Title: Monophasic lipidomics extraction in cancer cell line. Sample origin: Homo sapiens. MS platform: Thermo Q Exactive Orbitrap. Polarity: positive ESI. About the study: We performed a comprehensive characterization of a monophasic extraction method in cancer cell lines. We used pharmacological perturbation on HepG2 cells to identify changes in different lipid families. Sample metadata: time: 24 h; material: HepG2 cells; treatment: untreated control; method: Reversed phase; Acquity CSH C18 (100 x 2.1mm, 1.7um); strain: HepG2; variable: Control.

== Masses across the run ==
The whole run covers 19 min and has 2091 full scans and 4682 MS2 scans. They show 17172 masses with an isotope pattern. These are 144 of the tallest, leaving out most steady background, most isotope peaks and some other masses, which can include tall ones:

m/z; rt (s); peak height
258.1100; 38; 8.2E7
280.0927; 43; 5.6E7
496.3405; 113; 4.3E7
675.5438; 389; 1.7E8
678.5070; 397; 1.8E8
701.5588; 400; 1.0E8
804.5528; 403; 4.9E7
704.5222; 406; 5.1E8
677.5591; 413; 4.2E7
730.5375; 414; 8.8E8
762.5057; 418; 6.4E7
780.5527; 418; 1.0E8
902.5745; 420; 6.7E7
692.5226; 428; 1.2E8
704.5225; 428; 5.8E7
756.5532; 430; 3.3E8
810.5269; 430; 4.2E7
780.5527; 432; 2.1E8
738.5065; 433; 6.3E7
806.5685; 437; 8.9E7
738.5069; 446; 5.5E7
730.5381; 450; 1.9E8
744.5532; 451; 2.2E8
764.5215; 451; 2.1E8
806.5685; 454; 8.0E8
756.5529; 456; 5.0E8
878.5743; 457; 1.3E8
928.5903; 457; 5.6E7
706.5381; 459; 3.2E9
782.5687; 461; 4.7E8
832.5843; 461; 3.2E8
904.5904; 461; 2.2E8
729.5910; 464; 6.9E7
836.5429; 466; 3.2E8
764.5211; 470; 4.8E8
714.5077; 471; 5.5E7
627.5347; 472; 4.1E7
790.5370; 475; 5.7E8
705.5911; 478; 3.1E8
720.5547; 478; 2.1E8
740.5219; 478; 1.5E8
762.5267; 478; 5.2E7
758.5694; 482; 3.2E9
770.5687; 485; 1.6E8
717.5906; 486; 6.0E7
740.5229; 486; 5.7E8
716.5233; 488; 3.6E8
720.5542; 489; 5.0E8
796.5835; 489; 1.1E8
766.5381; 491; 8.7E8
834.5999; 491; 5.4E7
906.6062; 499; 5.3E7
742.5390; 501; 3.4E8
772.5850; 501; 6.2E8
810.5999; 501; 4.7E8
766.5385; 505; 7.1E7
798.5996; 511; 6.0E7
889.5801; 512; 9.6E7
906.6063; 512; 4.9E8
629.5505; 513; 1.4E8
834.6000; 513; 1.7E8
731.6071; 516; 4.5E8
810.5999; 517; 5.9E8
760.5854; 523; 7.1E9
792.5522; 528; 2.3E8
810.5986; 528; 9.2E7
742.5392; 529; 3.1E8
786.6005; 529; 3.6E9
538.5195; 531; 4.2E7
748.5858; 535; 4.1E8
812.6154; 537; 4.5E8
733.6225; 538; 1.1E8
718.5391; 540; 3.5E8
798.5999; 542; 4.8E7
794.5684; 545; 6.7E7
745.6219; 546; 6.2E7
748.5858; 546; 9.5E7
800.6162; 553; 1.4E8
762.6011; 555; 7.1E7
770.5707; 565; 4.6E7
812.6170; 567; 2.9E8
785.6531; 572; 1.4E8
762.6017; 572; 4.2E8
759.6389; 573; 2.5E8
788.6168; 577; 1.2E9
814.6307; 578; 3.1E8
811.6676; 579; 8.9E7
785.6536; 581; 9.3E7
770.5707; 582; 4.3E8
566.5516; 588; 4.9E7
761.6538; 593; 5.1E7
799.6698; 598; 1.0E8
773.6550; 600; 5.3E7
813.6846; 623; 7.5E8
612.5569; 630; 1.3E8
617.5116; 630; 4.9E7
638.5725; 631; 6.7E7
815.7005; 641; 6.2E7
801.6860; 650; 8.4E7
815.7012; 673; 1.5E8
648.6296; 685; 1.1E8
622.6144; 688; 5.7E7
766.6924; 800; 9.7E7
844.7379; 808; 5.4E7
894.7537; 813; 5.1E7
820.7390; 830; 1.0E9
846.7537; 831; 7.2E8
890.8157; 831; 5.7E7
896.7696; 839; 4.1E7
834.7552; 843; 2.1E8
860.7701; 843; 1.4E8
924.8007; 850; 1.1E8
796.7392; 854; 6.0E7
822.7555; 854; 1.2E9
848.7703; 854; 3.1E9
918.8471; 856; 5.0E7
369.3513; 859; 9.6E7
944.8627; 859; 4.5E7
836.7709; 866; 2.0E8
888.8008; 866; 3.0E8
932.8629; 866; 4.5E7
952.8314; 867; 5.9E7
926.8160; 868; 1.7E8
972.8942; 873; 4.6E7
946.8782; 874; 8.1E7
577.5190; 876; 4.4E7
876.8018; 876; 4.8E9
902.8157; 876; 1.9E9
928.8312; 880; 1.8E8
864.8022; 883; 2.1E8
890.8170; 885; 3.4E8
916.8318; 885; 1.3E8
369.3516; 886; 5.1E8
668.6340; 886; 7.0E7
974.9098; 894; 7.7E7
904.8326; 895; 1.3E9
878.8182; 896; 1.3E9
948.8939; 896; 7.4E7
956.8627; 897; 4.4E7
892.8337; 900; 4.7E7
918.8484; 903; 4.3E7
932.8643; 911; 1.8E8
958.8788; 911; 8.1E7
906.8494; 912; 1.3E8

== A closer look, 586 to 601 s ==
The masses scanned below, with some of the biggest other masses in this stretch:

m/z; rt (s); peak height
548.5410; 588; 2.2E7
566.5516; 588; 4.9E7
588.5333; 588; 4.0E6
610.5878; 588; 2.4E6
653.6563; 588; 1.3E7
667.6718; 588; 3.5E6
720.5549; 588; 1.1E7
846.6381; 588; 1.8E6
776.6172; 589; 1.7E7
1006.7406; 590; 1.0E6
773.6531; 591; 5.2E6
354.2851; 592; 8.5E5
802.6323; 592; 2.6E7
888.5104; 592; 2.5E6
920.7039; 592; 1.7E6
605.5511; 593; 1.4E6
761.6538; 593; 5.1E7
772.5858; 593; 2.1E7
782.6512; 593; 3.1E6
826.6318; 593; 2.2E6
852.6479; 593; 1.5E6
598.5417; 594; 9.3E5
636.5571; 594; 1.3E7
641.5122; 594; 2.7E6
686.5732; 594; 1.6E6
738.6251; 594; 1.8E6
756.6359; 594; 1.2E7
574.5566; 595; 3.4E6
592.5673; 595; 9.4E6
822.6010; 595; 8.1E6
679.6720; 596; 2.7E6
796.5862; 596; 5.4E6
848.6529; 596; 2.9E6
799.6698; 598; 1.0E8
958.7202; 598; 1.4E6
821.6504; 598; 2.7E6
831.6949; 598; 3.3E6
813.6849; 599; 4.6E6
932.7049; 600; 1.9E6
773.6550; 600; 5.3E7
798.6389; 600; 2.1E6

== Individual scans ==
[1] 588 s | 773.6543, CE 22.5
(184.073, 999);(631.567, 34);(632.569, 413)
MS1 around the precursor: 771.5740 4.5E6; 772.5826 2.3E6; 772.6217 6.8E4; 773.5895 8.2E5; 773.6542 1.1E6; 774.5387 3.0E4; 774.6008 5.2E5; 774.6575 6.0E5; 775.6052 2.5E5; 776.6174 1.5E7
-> sphingomyelin; SM 39:1;O2; C44H89N2O6P; [M+H]+.
Assigned peaks: 184.073: C5H15NO4P+

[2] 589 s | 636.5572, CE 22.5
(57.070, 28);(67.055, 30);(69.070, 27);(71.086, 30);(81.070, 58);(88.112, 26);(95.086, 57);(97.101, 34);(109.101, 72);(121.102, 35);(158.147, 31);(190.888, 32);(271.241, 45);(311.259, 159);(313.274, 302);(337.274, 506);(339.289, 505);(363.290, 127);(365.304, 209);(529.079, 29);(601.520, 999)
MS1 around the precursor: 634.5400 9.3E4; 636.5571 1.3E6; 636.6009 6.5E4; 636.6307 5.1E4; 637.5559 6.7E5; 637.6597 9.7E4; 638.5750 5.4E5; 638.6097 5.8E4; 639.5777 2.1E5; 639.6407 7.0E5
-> diacylglycerol; DG 36:3; C39H70O5; [M+NH4]+.
Assigned peaks: 81.070: C6H9+ | 95.086: C7H11+ | 109.101: C8H13+ | 271.241: C20H31+ | 311.259: C19H35O3+ | 313.274: C19H37O3+ | 337.274: C21H37O3+ | 339.289: C21H39O3+ | 363.290: C23H39O3+ | 365.304: C23H41O3+ | 601.520: C39H69O4+ loss of H2O + NH3

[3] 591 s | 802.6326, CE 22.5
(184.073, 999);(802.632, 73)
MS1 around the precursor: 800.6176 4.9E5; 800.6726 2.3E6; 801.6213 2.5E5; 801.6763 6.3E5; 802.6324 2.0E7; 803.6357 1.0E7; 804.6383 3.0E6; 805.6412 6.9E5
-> Lipid PC 37:1 (C45H88NO8P, [M+H]+); chains and positions are not fixed. Estimated probability 1.00.
Assigned peaks: 184.073: C5H15NO4P+ | 802.632: precursor

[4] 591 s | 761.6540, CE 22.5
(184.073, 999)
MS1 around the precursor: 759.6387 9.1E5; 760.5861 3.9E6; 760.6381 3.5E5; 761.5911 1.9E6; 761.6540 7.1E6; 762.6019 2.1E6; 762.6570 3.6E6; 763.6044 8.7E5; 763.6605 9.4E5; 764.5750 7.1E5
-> Ion C43H90N2O6P+, likely [M+H]+ of C43H89N2O6P; structure open. Estimated probability 0.88.
Assigned peaks: 184.073: C5H15NO4P+

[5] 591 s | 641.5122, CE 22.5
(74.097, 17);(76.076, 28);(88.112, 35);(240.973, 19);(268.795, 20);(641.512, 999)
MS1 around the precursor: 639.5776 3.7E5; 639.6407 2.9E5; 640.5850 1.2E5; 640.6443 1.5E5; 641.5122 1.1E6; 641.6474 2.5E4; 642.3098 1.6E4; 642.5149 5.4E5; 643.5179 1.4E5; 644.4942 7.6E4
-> Elutes with scan 2, and the two masses fit one molecule, C39H70O5, as [M+NH4]+ there and [M+Na]+ here. So this ion is probably C39H70NaO5+.

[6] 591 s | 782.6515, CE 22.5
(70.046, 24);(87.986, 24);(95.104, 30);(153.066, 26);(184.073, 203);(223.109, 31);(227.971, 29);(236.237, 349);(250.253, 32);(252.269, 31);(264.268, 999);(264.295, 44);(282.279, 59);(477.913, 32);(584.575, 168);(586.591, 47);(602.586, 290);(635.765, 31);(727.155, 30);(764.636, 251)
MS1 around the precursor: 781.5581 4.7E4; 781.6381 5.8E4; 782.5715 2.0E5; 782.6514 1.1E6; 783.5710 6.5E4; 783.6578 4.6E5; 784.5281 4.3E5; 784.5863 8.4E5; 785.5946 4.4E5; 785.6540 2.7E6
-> Fragments are those of a hexosylceramide. Mass fits HexCer 40:2;O2, C46H87NO8, as [M+H]+. Only the total of carbons and double bonds is known.
Assigned peaks: 236.237: C16H30N+ | 264.268: C18H34N+ | 282.279: C18H36NO+ | 584.575: C40H74NO+ | 586.591: C40H76NO+ | 602.586: C40H76NO2+ | 764.636: C46H86NO7+ loss of H2O

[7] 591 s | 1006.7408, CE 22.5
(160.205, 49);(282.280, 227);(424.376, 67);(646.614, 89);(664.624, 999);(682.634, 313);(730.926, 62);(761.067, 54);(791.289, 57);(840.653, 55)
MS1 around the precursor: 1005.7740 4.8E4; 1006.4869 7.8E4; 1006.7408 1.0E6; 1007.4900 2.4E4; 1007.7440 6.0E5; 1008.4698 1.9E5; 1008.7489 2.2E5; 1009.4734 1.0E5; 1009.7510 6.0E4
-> Ion C54H104NO15+, likely [M+H]+ of C54H103NO15; structure open. Estimated probability 0.72.
Assigned peaks: 282.280: C18H36NO+ | 424.376: C26H50NO3+ | 646.614: C42H80NO3+ | 664.624: C42H82NO4+ | 682.634: C42H84NO5+

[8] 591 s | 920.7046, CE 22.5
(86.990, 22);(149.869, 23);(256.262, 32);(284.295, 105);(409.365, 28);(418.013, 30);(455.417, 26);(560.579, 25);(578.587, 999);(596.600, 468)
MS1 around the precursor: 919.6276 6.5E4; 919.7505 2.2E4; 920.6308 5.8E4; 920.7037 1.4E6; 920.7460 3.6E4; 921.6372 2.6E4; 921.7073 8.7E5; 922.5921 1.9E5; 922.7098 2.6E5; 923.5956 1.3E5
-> Ion C50H98NO13+, likely [M+H]+ of C50H97NO13; structure open. Estimated probability 1.00.
Assigned peaks: 284.295: C18H38NO+ | 578.587: C38H76NO2+ | 596.600: C38H78NO3+

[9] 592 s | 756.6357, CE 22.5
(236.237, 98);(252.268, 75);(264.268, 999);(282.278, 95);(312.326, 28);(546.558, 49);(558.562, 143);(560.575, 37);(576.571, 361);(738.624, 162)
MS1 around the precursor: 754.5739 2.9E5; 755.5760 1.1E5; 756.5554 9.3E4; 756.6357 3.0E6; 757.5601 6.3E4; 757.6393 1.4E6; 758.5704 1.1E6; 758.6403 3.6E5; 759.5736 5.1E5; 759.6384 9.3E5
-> The fragments point to hexosylceramide: HexCer 18:1;O2/20:0, C44H85NO8, [M+H]+.
Assigned peaks: 236.237: C16H30N+ | 252.268: C17H34N+ | 264.268: C18H34N+ | 282.278: C18H36NO+ | 546.558: C37H72NO+ | 558.562: C38H72NO+ | 576.571: C38H74NO2+ | 738.624: C44H84NO7+ loss of H2O

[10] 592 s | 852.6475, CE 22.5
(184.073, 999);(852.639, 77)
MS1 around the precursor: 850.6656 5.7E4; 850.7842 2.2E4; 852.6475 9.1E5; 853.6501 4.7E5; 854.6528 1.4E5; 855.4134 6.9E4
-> Ion C49H91NO8P+, likely [M+H]+ of C49H90NO8P; structure open. Estimated probability 0.82.
Assigned peaks: 184.073: C5H15NO4P+ | 852.639: precursor

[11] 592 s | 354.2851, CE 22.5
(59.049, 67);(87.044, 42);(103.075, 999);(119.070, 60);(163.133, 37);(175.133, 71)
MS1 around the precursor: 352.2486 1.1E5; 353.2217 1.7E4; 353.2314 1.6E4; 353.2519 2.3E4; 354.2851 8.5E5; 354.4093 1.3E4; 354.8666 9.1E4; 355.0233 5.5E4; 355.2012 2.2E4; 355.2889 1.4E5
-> Ion C17H40NO6+, likely [M+NH4]+ of C17H36O6; structure open. Estimated probability 0.94.
Assigned peaks: 59.049: C3H7O+ | 87.044: C4H7O2+ | 103.075: C5H11O2+ | 119.070: C5H11O3+ | 175.133: C9H19O3+
Chance of each structure for C17H36O6 [M+NH4]+: CCCCOCCOCCOCOCCOCCOCCCC 0.24 | none of these 0.76

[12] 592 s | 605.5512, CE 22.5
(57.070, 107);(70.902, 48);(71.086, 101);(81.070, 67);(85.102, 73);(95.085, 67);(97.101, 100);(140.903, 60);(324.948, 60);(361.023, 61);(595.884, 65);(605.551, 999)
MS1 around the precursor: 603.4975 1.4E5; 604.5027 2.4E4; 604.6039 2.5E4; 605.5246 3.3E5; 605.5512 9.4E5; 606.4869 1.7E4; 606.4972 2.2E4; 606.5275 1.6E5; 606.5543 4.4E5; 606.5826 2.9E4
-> Best ion formula, uncertain: C39H73O4+. Estimated probability 0.77.
Assigned peaks: 57.070: C4H9+ | 71.086: C5H11+ | 81.070: C6H9+ | 85.102: C6H13+ | 95.085: C7H11+ | 97.101: C7H13+ | 605.551: precursor

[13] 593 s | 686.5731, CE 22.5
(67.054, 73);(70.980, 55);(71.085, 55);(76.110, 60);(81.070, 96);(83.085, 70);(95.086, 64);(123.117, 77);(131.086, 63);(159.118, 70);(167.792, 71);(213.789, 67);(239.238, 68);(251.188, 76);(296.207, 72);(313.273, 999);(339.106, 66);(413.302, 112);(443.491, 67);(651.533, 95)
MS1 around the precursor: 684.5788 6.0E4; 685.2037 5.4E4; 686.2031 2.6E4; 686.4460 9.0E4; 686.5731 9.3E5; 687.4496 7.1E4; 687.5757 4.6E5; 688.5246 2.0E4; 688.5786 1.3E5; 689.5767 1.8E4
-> diacylglycerol; DG 16:0_24:6; C43H72O5; [M+NH4]+. Double-bond positions are not determined.
Assigned peaks: 67.054: C5H7+ | 71.085: C5H11+ | 81.070: C6H9+ | 83.085: C6H11+ | 95.086: C7H11+ | 123.117: C9H15+ | 131.086: C10H11+ | 239.238: C16H31O+ | 313.273: C19H37O3+ | 651.533: C43H71O4+ loss of H2O + NH3

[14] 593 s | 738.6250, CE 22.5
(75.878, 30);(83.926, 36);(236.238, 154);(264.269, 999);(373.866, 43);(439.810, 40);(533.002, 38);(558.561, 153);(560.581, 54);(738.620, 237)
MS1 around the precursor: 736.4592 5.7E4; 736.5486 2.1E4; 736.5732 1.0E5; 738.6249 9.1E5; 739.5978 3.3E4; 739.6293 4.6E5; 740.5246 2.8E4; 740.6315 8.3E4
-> Elutes with scan 9, and together they fit one molecule, C44H85NO8, as [M+H]+ there and [M+H-H2O]+ here. The ion is then C44H84NO7+.
Assigned peaks: 236.238: C16H30N+ | 264.269: C18H34N+ | 558.561: C38H72NO+ | 738.620: precursor

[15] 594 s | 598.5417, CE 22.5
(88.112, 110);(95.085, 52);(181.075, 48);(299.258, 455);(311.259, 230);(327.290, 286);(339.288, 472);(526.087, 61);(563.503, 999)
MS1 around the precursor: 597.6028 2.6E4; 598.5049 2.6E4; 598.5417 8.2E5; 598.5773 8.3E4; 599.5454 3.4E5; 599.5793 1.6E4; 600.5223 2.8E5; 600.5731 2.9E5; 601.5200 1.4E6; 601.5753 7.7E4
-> The ion is C36H72NO5+. Estimated probability 1.00. Likely class: Glycerolipids.
Assigned peaks: 95.085: C7H11+ | 299.258: C18H35O3+ | 311.259: C19H35O3+ | 327.290: C20H39O3+ | 339.288: C21H39O3+ | 563.503: C36H67O4+ loss of H2O + NH3

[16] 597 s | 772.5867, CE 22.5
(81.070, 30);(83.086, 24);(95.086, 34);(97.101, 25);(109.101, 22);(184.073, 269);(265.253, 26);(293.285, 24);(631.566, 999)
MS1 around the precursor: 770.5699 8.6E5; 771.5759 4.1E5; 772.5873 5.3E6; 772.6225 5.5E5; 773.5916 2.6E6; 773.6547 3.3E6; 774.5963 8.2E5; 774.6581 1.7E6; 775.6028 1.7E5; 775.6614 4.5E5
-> The ion is C43H83NO8P+. Estimated probability 1.00. Likely class: Glycerophospholipids.
Assigned peaks: 184.073: C5H15NO4P+ | 631.566: C41H75O4+

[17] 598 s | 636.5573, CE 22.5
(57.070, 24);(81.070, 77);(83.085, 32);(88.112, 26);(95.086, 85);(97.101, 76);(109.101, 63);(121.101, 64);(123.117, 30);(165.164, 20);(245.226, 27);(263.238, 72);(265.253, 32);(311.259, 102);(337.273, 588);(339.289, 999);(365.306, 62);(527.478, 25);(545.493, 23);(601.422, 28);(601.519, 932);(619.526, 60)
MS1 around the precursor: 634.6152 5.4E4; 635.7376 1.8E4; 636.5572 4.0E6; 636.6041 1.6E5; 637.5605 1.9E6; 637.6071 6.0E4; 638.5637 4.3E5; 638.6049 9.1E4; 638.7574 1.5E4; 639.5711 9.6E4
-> Fragments are those of a diacylglycerol. Mass fits DG 18:1_18:2, C39H70O5, as [M+NH4]+.
Assigned peaks: 81.070: C6H9+ | 95.086: C7H11+ | 97.101: C7H13+ | 109.101: C8H13+ | 121.101: C9H13+ | 263.238: C18H31O+ | 311.259: C19H35O3+ | 337.273: C21H37O3+ | 339.289: C21H39O3+ | 365.306: C23H41O3+ | 601.519: C39H69O4+ loss of H2O + NH3 | 619.526: C39H71O5+ loss of NH3

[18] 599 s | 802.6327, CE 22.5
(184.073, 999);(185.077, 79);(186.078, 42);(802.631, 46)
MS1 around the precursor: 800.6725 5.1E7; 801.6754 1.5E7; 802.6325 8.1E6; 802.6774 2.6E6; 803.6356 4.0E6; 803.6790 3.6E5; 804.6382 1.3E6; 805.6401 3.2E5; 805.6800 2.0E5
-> Ion C45H89NO8P+, likely [M+H]+ of C45H88NO8P; structure open. Estimated probability 0.97.
Assigned peaks: 184.073: C5H15NO4P+ | 802.631: precursor

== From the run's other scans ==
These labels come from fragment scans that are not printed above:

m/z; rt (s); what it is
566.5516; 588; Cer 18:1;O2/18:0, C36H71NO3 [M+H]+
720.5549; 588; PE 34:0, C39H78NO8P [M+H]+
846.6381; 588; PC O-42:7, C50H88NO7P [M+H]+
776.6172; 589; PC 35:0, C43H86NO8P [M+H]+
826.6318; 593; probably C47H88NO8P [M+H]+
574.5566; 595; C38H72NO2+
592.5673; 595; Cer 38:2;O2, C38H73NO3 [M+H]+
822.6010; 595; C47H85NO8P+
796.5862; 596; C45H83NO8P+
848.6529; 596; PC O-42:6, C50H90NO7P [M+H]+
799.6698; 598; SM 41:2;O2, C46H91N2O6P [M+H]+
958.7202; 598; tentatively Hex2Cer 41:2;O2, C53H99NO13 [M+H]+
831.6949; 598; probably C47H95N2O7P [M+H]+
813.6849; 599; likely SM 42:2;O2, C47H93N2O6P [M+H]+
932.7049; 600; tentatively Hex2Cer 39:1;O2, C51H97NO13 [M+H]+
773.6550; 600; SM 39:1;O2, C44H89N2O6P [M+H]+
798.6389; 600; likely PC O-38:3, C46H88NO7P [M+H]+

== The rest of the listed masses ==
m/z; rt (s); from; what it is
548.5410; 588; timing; probably [M+H-H2O]+ of the molecule that gives 566.5516 (Cer 18:1;O2/18:0)
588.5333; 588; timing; probably [M+Na]+ of the molecule that gives 566.5516 (Cer 18:1;O2/18:0)
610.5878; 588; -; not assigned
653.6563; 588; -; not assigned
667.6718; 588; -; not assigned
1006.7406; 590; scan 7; probably C54H103NO15 [M+H]+
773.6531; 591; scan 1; SM 39:1;O2, C44H89N2O6P [M+H]+
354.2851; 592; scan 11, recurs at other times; probably C17H36O6 [M+NH4]+ (perhaps background, or a peak's tail)
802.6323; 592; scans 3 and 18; PC 37:1, C45H88NO8P [M+H]+
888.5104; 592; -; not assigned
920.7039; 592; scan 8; probably C50H97NO13 [M+H]+
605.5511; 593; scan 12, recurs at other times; tentatively C39H73O4+ (perhaps background, or a peak's tail)
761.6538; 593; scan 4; probably C43H89N2O6P [M+H]+
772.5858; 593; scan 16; C43H83NO8P+
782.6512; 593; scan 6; HexCer 40:2;O2, C46H87NO8 [M+H]+
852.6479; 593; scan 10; probably C49H90NO8P [M+H]+
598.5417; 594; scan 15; C36H72NO5+
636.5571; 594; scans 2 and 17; DG 36:3, C39H70O5 [M+NH4]+
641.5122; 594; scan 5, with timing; probably [M+Na]+ of the molecule that gives 636.5571 (DG 36:3)
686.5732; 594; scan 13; DG 16:0_24:6, C43H72O5 [M+NH4]+
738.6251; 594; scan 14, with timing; probably [M+H-H2O]+ of the molecule that gives 756.6359 (HexCer 18:1;O2/20:0)
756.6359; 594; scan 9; HexCer 18:1;O2/20:0, C44H85NO8 [M+H]+
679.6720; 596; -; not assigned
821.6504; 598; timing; probably [M+Na]+ of the molecule that gives 799.6698 (SM 41:2;O2)

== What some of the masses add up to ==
- At 588 s, 3 masses probably come from one molecule, Cer 18:1;O2/18:0 (C36H71NO3): 566.5516 [M+H]+, 588.5333 [M+Na]+ and 548.5410 [M+H-H2O]+.
- At 594 s, 2 masses probably come from one molecule, DG 36:3 (C39H70O5): 636.5571 [M+NH4]+ and 641.5122 [M+Na]+.
- At 594 s, 2 masses probably come from one molecule, HexCer 18:1;O2/20:0 (C44H85NO8): 756.6359 [M+H]+ and 738.6251 [M+H-H2O]+.
- At 598 s, 2 masses probably come from one molecule, SM 41:2;O2 (C46H91N2O6P): 799.6698 [M+H]+ and 821.6504 [M+Na]+.